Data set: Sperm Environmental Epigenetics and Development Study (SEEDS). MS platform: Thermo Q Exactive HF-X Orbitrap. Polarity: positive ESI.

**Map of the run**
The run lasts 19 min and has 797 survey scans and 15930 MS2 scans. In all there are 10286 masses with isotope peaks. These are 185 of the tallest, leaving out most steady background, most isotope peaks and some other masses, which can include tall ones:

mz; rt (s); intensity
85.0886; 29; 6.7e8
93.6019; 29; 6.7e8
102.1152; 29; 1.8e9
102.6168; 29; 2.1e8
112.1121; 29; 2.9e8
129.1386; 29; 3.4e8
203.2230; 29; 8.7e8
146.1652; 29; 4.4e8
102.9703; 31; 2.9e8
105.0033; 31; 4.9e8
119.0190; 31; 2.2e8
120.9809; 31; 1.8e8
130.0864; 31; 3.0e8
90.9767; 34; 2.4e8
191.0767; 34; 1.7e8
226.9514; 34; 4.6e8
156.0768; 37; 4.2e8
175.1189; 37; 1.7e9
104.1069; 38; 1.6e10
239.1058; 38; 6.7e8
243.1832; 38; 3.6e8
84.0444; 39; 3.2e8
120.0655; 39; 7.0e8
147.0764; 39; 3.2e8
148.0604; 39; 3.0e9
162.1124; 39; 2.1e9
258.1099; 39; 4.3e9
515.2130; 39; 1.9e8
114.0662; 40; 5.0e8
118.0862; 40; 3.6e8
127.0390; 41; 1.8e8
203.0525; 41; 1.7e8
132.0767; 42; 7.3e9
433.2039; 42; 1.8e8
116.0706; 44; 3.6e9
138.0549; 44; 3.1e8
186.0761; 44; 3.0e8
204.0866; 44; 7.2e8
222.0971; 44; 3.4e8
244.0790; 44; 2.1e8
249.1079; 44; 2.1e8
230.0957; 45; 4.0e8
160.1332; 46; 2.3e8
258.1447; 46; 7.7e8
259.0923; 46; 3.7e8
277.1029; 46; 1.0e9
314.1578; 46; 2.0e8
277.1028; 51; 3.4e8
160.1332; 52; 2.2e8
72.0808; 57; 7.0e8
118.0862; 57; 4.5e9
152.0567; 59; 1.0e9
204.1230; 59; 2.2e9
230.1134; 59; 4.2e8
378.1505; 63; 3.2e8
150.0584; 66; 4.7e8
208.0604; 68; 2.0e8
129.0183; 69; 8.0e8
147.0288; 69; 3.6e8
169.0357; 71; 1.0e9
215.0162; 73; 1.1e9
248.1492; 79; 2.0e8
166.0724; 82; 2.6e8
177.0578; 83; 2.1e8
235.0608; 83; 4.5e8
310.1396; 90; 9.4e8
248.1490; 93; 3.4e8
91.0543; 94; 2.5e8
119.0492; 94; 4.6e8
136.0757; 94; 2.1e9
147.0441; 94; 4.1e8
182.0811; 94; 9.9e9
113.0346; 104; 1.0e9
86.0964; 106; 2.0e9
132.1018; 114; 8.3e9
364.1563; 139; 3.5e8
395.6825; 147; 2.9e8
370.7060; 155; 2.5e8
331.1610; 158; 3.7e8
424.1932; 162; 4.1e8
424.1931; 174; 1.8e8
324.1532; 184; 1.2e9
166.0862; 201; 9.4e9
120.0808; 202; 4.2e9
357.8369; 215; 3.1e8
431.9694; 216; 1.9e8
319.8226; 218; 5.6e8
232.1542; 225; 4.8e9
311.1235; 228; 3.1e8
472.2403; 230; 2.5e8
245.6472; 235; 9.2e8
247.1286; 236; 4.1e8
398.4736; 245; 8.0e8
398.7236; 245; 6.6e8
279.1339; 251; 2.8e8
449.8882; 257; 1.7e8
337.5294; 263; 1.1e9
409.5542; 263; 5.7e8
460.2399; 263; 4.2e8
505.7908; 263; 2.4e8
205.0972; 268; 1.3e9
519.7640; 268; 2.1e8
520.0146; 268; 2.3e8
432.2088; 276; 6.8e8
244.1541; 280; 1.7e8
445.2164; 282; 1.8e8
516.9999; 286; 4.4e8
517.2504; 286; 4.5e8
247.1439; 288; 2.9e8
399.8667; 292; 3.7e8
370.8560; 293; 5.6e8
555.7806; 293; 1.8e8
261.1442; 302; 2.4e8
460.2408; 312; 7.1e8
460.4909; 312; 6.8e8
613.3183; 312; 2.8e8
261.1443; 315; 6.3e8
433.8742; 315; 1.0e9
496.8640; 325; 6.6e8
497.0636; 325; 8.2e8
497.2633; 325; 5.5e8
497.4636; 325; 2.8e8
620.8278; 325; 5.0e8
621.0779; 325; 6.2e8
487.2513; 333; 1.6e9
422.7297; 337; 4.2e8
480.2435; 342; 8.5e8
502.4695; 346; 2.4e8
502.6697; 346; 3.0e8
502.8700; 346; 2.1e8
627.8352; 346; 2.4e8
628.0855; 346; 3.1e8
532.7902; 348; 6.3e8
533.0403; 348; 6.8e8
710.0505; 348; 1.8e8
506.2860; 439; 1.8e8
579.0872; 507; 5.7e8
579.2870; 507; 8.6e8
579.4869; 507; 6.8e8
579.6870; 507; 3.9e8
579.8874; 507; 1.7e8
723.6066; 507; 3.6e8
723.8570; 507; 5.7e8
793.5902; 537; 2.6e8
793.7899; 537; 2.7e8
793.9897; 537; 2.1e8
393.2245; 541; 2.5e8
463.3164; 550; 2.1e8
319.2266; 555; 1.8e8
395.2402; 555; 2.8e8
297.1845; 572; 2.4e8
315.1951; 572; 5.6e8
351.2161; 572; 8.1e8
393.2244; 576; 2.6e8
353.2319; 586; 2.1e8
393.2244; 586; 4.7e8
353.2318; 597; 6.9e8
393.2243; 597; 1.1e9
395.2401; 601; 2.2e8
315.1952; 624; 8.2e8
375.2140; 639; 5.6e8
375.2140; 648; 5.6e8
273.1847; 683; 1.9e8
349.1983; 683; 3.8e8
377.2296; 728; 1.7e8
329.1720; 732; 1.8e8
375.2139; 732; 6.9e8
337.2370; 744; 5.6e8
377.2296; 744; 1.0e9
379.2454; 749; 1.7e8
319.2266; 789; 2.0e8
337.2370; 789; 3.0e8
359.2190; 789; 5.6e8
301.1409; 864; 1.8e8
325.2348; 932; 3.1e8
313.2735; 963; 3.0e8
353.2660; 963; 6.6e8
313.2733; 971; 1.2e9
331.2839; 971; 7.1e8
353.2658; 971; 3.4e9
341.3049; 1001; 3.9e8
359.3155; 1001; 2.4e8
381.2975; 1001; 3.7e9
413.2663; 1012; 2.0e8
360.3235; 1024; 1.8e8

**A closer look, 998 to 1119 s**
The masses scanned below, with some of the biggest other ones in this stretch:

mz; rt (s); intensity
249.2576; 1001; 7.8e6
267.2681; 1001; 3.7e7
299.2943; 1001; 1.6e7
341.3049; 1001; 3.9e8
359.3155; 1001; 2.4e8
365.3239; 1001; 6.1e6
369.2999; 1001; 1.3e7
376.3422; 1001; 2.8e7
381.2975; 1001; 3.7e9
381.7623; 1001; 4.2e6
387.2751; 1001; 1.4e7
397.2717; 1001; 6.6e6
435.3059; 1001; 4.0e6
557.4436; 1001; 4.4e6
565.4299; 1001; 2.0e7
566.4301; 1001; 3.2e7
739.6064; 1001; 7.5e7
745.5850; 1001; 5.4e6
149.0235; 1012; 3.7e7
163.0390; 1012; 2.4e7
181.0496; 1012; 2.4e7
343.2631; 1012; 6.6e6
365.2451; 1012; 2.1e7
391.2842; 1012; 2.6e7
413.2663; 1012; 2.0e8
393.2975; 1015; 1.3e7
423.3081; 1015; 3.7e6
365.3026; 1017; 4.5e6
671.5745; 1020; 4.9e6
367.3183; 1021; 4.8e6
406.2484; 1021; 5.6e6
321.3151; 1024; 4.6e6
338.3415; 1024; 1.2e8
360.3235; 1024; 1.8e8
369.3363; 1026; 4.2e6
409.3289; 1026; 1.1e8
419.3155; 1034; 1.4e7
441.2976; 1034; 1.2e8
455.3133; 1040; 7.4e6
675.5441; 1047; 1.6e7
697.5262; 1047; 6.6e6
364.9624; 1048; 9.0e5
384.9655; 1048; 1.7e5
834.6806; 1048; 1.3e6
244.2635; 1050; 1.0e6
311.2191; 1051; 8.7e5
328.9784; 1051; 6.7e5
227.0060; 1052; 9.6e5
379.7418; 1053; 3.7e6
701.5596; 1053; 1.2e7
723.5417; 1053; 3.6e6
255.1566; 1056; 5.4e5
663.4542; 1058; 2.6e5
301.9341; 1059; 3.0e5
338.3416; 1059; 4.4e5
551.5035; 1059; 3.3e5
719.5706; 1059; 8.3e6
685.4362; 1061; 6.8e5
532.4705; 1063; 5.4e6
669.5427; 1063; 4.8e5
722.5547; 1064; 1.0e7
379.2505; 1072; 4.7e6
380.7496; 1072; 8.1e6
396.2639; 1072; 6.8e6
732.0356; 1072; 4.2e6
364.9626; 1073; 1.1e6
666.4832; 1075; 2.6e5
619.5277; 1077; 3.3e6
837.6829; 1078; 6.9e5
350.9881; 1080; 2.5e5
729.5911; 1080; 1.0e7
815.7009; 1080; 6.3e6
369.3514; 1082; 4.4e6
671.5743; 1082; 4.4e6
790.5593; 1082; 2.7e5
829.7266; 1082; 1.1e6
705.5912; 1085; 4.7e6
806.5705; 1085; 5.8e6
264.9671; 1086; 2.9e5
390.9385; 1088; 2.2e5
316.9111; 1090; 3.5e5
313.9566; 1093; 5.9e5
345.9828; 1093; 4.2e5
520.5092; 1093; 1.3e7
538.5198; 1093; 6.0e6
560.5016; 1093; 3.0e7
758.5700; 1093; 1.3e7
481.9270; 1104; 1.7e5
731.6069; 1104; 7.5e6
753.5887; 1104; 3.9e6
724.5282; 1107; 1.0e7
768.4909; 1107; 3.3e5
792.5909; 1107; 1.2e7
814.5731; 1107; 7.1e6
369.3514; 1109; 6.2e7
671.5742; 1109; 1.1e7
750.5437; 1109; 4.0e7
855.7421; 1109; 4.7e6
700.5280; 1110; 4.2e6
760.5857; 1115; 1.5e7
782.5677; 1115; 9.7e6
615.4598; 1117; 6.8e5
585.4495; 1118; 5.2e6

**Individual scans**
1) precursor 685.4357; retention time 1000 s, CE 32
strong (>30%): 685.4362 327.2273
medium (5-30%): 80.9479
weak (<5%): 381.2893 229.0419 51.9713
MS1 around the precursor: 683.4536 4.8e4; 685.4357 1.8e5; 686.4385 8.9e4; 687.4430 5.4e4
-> Ion formula C42H63NaO4P+; adduct and structure open. Another ion of the same compound would help confirm this.

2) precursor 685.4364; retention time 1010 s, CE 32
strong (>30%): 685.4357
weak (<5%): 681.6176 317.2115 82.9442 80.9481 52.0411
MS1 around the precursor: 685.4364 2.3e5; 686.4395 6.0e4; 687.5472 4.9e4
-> Ion formula C42H63NaO4P+; adduct and structure open. Another ion of the same compound would help confirm this.

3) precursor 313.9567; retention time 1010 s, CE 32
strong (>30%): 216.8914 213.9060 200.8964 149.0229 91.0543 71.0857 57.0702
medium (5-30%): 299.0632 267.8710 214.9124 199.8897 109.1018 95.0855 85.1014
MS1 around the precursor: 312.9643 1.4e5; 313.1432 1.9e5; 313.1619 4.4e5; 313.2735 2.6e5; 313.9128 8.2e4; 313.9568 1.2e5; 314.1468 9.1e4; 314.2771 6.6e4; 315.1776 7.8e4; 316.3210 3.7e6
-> Fragments with one fitting formula: 109.1018 C8H13+, 95.0855 C7H11+, 91.0543 C7H7+, 85.1014 C6H13+, 71.0857 C5H11+, 57.0702 C4H9+. The spectrum may be mixed.

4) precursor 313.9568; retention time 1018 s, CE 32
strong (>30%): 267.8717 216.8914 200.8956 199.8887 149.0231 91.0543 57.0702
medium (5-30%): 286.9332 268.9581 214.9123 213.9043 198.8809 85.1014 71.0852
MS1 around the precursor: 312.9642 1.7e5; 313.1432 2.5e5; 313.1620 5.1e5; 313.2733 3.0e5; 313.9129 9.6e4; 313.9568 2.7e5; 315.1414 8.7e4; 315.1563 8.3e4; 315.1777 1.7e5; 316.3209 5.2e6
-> Likely inorganic or metal-containing ion. A better scan would help confirm this. The spectrum may be mixed.

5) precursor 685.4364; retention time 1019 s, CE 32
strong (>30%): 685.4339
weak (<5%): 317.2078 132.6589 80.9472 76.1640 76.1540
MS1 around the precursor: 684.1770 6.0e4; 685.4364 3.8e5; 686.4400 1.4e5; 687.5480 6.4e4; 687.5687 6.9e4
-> Ion formula C42H63NaO4P+; adduct and structure open. Another ion of the same compound would help confirm this.

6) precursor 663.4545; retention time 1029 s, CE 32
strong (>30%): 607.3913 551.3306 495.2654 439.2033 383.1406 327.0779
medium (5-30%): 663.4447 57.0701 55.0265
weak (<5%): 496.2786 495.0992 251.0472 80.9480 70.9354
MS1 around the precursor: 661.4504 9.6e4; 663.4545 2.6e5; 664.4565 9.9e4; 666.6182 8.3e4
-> Likely Tris(2,4-di-tert-butylphenyl)phosphate, CC(C)(C)c1ccc(OP(=O)(Oc2ccc(C(C)(C)C)cc2C(C)(C)C)Oc2ccc(C(C)(C)C)cc2C(C)(C)C)c(C(C)(C)C)c1 or a close isomer (C42H63O4P, [M+H]+). Likely class: Organic phosphoric acids and derivatives.
Peak assignments:
  607.3913: C38H56O4P+
  551.3306: C34H48O4P+
  495.2654: C30H40O4P+
  439.2033: C26H32O4P+
  383.1406: C22H24O4P+
  327.0779: C18H16O4P+
  57.0701: C4H9+
Ranked candidates for C42H63O4P [M+H]+:
  0.38 Tris(2,4-di-tert-butylphenyl)phosphate, CC(C)(C)c1ccc(OP(=O)(Oc2ccc(C(C)(C)C)cc2C(C)(C)C)Oc2ccc(C(C)(C)C)cc2C(C)(C)C)c(C(C)(C)C)c1
  0.04 tris(3,5-ditert-butylphenyl) phosphate, CC(C)(C)c1cc(OP(=O)(Oc2cc(C(C)(C)C)cc(C(C)(C)C)c2)Oc2cc(C(C)(C)C)cc(C(C)(C)C)c2)cc(C(C)(C)C)c1
  0.58 other

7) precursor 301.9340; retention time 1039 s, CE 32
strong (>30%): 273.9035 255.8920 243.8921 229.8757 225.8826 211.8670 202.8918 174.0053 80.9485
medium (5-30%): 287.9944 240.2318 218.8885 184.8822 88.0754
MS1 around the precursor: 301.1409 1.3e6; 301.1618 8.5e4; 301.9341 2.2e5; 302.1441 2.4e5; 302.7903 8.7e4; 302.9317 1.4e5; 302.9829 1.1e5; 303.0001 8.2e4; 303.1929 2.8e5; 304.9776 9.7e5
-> Likely inorganic or metal-containing ion. The spectrum may be mixed.

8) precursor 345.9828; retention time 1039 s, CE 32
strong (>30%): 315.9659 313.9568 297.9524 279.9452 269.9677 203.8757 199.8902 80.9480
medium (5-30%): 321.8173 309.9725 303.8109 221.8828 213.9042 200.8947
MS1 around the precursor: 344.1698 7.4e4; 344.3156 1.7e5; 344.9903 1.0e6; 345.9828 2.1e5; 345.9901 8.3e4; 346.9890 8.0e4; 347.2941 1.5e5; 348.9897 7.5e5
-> Likely inorganic or metal-containing ion.

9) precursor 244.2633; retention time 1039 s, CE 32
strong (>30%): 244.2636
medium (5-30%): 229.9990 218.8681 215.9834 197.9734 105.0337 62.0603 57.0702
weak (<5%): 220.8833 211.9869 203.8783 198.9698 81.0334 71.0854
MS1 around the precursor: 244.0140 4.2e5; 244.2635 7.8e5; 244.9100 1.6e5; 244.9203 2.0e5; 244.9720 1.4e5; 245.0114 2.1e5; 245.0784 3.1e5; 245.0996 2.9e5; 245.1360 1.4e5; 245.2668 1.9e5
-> Likely formula C15H33NO ([M+H]+, ion C15H34NO+). The spectrum may be mixed.

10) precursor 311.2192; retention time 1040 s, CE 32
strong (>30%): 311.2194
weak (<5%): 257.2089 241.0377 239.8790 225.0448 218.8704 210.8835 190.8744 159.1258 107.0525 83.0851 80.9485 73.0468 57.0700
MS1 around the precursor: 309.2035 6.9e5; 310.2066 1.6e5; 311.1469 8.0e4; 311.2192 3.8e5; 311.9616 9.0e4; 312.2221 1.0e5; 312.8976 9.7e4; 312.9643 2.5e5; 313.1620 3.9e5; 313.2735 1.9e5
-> Probably not a sample metabolite as such: magnesium adduct ion, MgC18H32ONa+.

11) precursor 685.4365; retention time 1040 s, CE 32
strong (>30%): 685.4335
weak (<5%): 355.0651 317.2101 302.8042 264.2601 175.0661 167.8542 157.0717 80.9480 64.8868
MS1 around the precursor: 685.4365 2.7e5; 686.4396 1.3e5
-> Elutes with scan 6, and together they fit one molecule, C42H63O4P, as [M+H]+ there and [M+Na]+ here. So this ion is probably C42H63NaO4P+.

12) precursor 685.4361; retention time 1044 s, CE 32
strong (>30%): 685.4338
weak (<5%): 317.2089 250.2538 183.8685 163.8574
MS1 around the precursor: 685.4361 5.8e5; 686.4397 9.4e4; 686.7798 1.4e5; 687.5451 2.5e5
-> This mass peaks at the same time as that of scan 6, and the two masses fit one molecule, C42H63O4P, as [M+H]+ there and [M+Na]+ here. That would make the ion C42H63NaO4P+.

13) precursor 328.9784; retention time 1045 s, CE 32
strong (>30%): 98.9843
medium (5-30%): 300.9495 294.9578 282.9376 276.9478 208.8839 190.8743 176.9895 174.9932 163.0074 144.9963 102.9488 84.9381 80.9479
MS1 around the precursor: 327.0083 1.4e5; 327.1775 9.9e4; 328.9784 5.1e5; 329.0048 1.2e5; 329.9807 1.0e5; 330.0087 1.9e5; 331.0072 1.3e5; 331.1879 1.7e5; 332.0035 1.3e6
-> Likely inorganic or metal-containing ion.

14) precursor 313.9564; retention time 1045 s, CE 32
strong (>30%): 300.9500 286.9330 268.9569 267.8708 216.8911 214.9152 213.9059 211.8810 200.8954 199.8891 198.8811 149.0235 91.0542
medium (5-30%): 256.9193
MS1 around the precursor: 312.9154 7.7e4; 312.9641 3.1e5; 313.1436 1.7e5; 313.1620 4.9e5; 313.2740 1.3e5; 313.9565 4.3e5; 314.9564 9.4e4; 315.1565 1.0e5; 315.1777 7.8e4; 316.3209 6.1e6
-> Likely inorganic or metal-containing ion.

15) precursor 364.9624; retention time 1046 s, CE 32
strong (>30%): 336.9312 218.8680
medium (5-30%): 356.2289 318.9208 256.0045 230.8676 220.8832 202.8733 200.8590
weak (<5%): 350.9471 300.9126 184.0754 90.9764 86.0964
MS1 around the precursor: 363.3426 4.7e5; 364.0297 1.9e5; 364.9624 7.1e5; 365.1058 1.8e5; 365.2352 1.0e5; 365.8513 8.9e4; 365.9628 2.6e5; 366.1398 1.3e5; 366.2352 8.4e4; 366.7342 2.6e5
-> Likely inorganic or metal-containing ion.

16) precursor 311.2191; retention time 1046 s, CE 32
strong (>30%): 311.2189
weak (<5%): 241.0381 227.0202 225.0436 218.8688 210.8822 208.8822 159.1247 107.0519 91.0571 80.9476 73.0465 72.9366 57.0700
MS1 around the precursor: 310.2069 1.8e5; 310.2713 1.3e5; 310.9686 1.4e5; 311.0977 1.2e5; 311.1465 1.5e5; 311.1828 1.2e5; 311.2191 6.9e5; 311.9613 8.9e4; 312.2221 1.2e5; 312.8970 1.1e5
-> Probably not a sample metabolite as such: magnesium adduct ion, MgC18H32ONa+.

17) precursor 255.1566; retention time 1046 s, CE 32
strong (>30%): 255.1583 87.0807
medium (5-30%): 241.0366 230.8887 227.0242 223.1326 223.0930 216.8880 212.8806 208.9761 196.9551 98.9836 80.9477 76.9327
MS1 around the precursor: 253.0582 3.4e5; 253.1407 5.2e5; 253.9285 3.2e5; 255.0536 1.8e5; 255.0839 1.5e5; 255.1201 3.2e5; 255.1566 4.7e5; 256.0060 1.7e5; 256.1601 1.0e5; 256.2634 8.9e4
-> Fragments with one fitting formula: 87.0807 C5H11O+. The spectrum may be mixed.

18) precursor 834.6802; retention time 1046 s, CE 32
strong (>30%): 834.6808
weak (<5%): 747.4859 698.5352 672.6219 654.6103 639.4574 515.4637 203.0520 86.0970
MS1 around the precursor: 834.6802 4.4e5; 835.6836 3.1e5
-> Ion formula C48H93NNaO8+; adduct and structure open. Another ion of the same compound would help confirm this.

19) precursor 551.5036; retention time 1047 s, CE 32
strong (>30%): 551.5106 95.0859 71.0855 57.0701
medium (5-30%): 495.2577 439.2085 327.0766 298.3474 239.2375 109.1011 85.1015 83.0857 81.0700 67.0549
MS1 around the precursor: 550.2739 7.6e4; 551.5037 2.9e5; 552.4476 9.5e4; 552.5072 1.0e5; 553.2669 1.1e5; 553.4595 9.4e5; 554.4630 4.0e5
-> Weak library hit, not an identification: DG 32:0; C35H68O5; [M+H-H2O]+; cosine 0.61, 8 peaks. Tentative formulas, best first: C35H67O4+ 0.88. Assuming C35H67O4+: assigned ions: 239.2375 C16H31O+, 109.1011 C8H13+, 95.0859 C7H11+, 85.1015 C6H13+, 83.0857 C6H11+, 81.0700 C6H9+, 71.0855 C5H11+, 67.0549 C5H7+, 57.0701 C4H9+.

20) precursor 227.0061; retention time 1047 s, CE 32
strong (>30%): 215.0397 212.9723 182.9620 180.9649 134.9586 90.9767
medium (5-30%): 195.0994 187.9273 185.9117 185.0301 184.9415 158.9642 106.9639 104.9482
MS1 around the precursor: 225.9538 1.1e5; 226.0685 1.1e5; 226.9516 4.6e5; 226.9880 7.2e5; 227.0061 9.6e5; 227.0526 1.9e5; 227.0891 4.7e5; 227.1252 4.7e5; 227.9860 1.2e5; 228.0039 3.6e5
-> Likely inorganic or metal-containing ion. The spectrum may be mixed.

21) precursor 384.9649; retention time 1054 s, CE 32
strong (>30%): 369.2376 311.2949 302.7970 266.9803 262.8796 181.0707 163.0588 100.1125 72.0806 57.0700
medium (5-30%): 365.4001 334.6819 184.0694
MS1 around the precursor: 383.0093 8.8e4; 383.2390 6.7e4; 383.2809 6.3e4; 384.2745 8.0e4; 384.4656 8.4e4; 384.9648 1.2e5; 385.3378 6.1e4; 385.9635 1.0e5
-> Fragments with one fitting formula: 100.1125 C6H14N+, 72.0806 C4H10N+, 57.0700 C4H9+. The spectrum may be mixed.

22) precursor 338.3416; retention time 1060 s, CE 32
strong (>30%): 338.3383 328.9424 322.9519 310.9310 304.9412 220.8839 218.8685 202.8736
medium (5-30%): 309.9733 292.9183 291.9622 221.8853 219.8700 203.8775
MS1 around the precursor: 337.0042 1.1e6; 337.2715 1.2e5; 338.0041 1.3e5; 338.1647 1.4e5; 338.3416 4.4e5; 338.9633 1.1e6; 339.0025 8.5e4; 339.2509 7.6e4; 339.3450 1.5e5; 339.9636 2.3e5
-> Best ion formula, uncertain: C22H44NO+. Some main peaks are unassigned, so the spectrum may be mixed. The spectrum may be mixed.

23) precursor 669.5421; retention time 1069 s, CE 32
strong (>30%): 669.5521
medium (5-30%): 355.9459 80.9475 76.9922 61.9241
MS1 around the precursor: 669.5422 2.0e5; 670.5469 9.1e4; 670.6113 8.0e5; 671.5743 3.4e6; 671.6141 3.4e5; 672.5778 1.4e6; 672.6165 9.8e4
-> Likely inorganic or metal-containing ion.

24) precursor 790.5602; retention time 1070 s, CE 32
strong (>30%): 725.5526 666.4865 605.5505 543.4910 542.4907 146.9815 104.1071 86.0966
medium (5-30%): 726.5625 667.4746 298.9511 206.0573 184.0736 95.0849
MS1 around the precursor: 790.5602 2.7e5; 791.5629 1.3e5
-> A weak lead: PS 36:1, C42H80NO10P, [M+H]+.
Peak assignments:
  605.5505: C39H73O4+
  206.0573: C7H13NO4P+
  184.0736: C5H15NO4P+
  104.1071: C5H14NO+
  95.0849: C7H11+
  86.0966: C5H12N+

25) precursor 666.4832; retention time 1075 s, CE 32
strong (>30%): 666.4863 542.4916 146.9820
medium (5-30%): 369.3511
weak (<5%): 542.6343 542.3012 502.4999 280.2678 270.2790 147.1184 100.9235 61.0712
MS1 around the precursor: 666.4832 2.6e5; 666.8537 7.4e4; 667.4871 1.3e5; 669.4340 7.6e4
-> Likely formula C36H70NO6P ([M+Na]+, ion C36H70NNaO6P+).
Peak assignments:
  666.4863: C36H70NNaO6P+ precursor
  542.4916: C34H65NNaO2+
  502.4999: C34H64NO+
  369.3511: C27H45+
  146.9820: C2H5NaO4P+
Ranked candidates for C36H70NO6P [M+Na]+:
  0.21 CCCCCCCCCCCCCC=CC(O)C(COP1(=O)OCCO1)NC(=O)CCCCCCCCCCCCCCC (in silico)
  0.79 other

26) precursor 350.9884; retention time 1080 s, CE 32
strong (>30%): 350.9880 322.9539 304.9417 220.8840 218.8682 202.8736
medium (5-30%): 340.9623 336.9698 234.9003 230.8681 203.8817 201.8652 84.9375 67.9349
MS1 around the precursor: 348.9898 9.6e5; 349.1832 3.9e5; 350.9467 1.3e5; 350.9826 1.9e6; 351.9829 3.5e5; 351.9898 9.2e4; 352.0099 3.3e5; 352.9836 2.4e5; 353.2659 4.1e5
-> Likely inorganic or metal-containing ion. The spectrum may be mixed.

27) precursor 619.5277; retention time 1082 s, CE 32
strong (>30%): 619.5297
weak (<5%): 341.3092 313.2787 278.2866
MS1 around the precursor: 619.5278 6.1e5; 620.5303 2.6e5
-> Ion formula C37H72NaO5+; adduct and structure open. A better scan would help confirm this.

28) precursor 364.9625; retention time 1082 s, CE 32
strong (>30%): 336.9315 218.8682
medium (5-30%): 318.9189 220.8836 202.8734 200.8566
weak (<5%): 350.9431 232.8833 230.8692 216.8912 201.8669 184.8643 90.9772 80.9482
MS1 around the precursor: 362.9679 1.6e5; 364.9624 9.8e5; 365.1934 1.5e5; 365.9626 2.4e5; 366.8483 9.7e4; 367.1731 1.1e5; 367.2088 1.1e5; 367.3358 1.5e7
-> Likely inorganic or metal-containing ion.

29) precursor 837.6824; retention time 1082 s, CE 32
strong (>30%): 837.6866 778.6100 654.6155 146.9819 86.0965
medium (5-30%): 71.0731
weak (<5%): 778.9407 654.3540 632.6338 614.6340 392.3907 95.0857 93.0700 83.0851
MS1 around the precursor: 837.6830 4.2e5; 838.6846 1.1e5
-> Likely the lipid SM 42:1;O2 (C47H95N2O6P, [M+Na]+).
Peak assignments:
  837.6866: C47H95N2NaO6P+ precursor
  778.6100: C44H86NNaO6P+
  654.6155: C42H81NNaO2+
  146.9819: C2H5NaO4P+
  86.0965: C5H12N+

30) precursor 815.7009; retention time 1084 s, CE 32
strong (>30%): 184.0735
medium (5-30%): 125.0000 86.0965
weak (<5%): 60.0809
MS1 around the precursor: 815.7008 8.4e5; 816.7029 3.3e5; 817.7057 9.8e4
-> Appears at about the same time as scan 29, and the two masses fit one molecule, C47H95N2O6P, as [M+Na]+ there and [M+H]+ here. Lipid SM 42:1;O2 (C47H95N2O6P, [M+H]+); chains and positions are not fixed.
Peak assignments:
  184.0735: C5H15NO4P+
  125.0000: C2H6O4P+
  86.0965: C5H12N+

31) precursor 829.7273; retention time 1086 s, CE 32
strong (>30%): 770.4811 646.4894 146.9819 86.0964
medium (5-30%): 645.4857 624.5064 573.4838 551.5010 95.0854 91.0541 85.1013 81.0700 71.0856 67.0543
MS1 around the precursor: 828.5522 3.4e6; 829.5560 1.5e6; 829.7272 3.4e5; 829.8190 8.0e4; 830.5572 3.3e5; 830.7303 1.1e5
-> Fragments with one fitting formula: 95.0854 C7H11+, 91.0541 C7H7+, 86.0964 C5H12N+, 85.1013 C6H13+, 81.0700 C6H9+, 71.0856 C5H11+, 67.0543 C5H7+. The spectrum may be mixed.

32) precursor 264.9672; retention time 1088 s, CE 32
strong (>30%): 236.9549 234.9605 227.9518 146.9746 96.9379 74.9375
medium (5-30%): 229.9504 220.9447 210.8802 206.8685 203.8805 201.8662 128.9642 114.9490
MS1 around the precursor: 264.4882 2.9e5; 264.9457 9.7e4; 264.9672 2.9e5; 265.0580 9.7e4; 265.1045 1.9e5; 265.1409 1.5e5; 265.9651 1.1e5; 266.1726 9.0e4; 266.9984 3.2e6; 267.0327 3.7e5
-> Likely inorganic or metal-containing ion. The spectrum may be mixed.

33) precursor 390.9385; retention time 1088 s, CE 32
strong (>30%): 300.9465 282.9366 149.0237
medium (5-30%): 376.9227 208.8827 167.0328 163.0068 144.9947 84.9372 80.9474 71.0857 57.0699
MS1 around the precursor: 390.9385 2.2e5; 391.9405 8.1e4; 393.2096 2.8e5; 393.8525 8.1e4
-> Fragments with one fitting formula: 71.0857 C5H11+, 57.0699 C4H9+.

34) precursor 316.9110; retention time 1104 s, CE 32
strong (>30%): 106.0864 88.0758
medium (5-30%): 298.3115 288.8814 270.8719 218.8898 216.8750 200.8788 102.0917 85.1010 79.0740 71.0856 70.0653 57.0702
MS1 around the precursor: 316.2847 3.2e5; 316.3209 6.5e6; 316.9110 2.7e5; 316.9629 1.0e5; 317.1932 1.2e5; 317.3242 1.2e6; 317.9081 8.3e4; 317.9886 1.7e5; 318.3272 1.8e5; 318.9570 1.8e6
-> Fragments with one fitting formula: 106.0864 C4H12NO2+, 102.0917 C5H12NO+, 88.0758 C4H10NO+, 85.1010 C6H13+, 71.0856 C5H11+, 70.0653 C4H8N+, 57.0702 C4H9+. The spectrum may be mixed.

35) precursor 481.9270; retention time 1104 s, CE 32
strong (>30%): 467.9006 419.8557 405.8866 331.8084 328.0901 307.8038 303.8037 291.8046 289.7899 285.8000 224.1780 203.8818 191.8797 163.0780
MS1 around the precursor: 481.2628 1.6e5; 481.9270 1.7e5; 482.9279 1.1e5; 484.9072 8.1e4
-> Likely inorganic or metal-containing ion.

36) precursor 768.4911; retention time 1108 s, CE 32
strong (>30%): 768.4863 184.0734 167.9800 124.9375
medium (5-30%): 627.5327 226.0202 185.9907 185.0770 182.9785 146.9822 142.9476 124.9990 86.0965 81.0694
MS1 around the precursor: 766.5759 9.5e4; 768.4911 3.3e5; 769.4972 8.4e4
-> Fragments with one fitting formula: 86.0965 C5H12N+, 81.0694 C6H9+.

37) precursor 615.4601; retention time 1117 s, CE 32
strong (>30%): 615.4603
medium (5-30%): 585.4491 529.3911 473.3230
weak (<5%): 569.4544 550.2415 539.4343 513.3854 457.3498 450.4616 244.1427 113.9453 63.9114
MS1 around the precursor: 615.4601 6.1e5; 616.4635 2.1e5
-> Tentative formulas, best first: C36H64NaO6+ 0.30. Neutral losses: CH2O to 585.4491, CH2O2 to 569.4544.

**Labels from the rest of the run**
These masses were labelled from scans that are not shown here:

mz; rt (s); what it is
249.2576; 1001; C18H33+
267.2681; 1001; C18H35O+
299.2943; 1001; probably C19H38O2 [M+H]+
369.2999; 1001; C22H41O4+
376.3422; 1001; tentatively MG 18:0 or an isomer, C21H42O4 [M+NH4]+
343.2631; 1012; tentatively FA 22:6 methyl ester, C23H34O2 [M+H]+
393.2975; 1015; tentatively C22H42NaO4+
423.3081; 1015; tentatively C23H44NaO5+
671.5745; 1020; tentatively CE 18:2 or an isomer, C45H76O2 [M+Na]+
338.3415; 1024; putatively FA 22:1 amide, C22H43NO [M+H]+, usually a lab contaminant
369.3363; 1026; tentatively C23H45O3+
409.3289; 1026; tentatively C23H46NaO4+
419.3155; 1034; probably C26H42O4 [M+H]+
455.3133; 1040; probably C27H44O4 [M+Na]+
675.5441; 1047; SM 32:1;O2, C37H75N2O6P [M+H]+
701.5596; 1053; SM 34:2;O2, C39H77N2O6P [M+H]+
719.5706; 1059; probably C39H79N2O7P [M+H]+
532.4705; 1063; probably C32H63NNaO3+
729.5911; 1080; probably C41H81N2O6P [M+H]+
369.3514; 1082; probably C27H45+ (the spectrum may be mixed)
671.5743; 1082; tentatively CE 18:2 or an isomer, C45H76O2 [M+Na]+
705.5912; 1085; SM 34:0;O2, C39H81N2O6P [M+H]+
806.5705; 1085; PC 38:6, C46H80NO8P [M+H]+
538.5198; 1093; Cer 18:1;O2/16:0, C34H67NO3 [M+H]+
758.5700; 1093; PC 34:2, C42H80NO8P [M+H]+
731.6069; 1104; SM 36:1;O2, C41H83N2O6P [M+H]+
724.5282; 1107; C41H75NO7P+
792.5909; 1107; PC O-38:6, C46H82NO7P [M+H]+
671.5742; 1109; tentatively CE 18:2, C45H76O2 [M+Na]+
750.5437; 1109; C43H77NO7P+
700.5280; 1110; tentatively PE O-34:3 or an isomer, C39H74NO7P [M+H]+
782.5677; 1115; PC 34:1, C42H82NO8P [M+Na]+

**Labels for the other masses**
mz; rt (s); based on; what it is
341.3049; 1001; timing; probably [M+H-H2O]+ of the molecule that gives 376.3422 (tentatively MG 18:0 or an isomer)
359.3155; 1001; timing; probably [M+H]+ of the molecule that gives 376.3422 (tentatively MG 18:0 or an isomer)
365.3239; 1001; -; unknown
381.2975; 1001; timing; probably [M+Na]+ of the molecule that gives 376.3422 (tentatively MG 18:0 or an isomer)
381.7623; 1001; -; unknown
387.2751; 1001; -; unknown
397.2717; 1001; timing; probably [M+K]+ of the molecule that gives 376.3422 (tentatively MG 18:0 or an isomer)
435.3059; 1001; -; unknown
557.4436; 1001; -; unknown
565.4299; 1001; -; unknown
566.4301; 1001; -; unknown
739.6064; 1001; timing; probably [2M+Na]+ of the molecule that gives 376.3422 (tentatively MG 18:0 or an isomer)
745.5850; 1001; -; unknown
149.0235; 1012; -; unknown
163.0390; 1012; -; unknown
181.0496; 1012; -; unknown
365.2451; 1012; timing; probably [M+Na]+ of the molecule that gives 343.2631 (tentatively FA 22:6 methyl ester)
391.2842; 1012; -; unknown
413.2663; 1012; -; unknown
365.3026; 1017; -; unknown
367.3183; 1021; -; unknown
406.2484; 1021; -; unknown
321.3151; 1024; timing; probably [M+H-NH3]+ of the molecule that gives 338.3415 (putatively FA 22:1 amide), usually a lab contaminant
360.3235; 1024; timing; probably [M+Na]+ of the molecule that gives 338.3415 (putatively FA 22:1 amide), usually a lab contaminant
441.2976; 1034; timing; probably [M+Na]+ of the molecule that gives 419.3155 (C26H42O4)
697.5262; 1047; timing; probably [M+Na]+ of the molecule that gives 675.5441 (SM 32:1;O2)
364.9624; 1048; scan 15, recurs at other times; probably an inorganic or metal-containing ion (perhaps background, or a peak's tail)
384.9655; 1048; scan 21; unknown
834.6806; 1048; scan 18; probably C48H93NNaO8+
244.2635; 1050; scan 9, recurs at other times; probably C15H33NO [M+H]+ (the spectrum may be mixed) (perhaps background, or a peak's tail)
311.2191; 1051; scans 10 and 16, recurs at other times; probably a magnesium adduct ion (perhaps background, or a peak's tail)
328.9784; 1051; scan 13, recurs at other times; probably an inorganic or metal-containing ion (perhaps background, or a peak's tail)
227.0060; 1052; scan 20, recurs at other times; probably an inorganic or metal-containing ion (perhaps background, or a peak's tail)
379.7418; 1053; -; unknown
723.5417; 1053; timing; probably [M+Na]+ of the molecule that gives 701.5596 (SM 34:2;O2)
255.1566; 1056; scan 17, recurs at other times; unknown (perhaps background, or a peak's tail)
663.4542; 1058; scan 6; likely Tris(2,4-di-tert-butylphenyl)phosphate or an isomer, C42H63O4P [M+H]+, usually a lab contaminant
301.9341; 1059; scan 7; probably an inorganic or metal-containing ion
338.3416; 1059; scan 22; tentatively C22H44NO+ (the spectrum may be mixed)
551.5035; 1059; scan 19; unknown
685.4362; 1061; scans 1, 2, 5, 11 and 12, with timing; probably [M+Na]+ of the molecule that gives 663.4542 (likely Tris(2,4-di-tert-butylphenyl)phosphate or an isomer), usually a lab contaminant
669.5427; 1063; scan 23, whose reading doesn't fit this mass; unknown
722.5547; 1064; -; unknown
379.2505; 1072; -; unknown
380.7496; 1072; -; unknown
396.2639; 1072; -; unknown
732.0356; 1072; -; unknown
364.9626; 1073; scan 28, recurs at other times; probably an inorganic or metal-containing ion (perhaps background, or a peak's tail)
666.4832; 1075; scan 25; probably C36H70NO6P [M+Na]+
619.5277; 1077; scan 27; probably C37H72NaO5+
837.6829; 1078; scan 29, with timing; probably [M+Na]+ of the molecule that gives 815.7009 (SM 42:1;O2)
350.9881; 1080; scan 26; probably an inorganic or metal-containing ion
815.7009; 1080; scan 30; SM 42:1;O2, C47H95N2O6P [M+H]+
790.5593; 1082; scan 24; tentatively PS 36:1, C42H80NO10P [M+H]+
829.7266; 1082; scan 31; unknown
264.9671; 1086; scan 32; probably an inorganic or metal-containing ion
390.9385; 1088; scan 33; unknown
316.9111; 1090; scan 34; unknown
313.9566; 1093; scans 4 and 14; probably an inorganic or metal-containing ion
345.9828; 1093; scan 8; probably an inorganic or metal-containing ion
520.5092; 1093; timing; probably [M+H-H2O]+ of the molecule that gives 538.5198 (Cer 18:1;O2/16:0)
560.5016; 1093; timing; probably [M+Na]+ of the molecule that gives 538.5198 (Cer 18:1;O2/16:0)
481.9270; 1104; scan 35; probably an inorganic or metal-containing ion
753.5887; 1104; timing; probably [M+Na]+ of the molecule that gives 731.6069 (SM 36:1;O2)
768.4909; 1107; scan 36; unknown
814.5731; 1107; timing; probably [M+Na]+ of the molecule that gives 792.5909 (PC O-38:6)
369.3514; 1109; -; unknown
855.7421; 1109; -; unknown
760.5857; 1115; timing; probably [M+H]+ of the molecule that gives 782.5677 (PC 34:1)
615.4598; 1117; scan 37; unknown
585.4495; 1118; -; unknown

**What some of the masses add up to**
- At 1001 s, 6 masses probably come from one molecule, tentatively MG 18:0 or an isomer (C21H42O4): 376.3422 [M+NH4]+, 359.3155 [M+H]+, 381.2975 [M+Na]+, 397.2717 [M+K]+, 341.3049 [M+H-H2O]+ and 739.6064 [2M+Na]+.
- At 1012 s, 2 masses probably come from one molecule, tentatively FA 22:6 methyl ester (C23H34O2): 343.2631 [M+H]+ and 365.2451 [M+Na]+.
- At 1024 s, 3 masses probably come from one molecule, putatively FA 22:1 amide (C22H43NO), usually a lab contaminant: 338.3415 [M+H]+, 360.3235 [M+Na]+ and 321.3151 [M+H-NH3]+.
- At 1034 s, 2 masses probably come from one molecule, C26H42O4: 419.3155 [M+H]+ and 441.2976 [M+Na]+.
- At 1047 s, 2 masses probably come from one molecule, SM 32:1;O2 (C37H75N2O6P): 675.5441 [M+H]+ and 697.5262 [M+Na]+.
- At 1053 s, 2 masses probably come from one molecule, SM 34:2;O2 (C39H77N2O6P): 701.5596 [M+H]+ and 723.5417 [M+Na]+.
- At 1058 s, 2 masses probably come from one molecule, likely Tris(2,4-di-tert-butylphenyl)phosphate or an isomer (C42H63O4P), usually a lab contaminant: 663.4542 [M+H]+ and 685.4362 [M+Na]+.
- At 1080 s, 2 masses probably come from one molecule, SM 42:1;O2 (C47H95N2O6P): 815.7009 [M+H]+ and 837.6829 [M+Na]+.
- At 1093 s, 3 masses probably come from one molecule, Cer 18:1;O2/16:0 (C34H67NO3): 538.5198 [M+H]+, 560.5016 [M+Na]+ and 520.5092 [M+H-H2O]+.
- At 1104 s, 2 masses probably come from one molecule, SM 36:1;O2 (C41H83N2O6P): 731.6069 [M+H]+ and 753.5887 [M+Na]+.
- At 1107 s, 2 masses probably come from one molecule, PC O-38:6 (C46H82NO7P): 792.5909 [M+H]+ and 814.5731 [M+Na]+.
- At 1115 s, 2 masses probably come from one molecule, PC 34:1 (C42H82NO8P): 782.5677 [M+Na]+ and 760.5857 [M+H]+.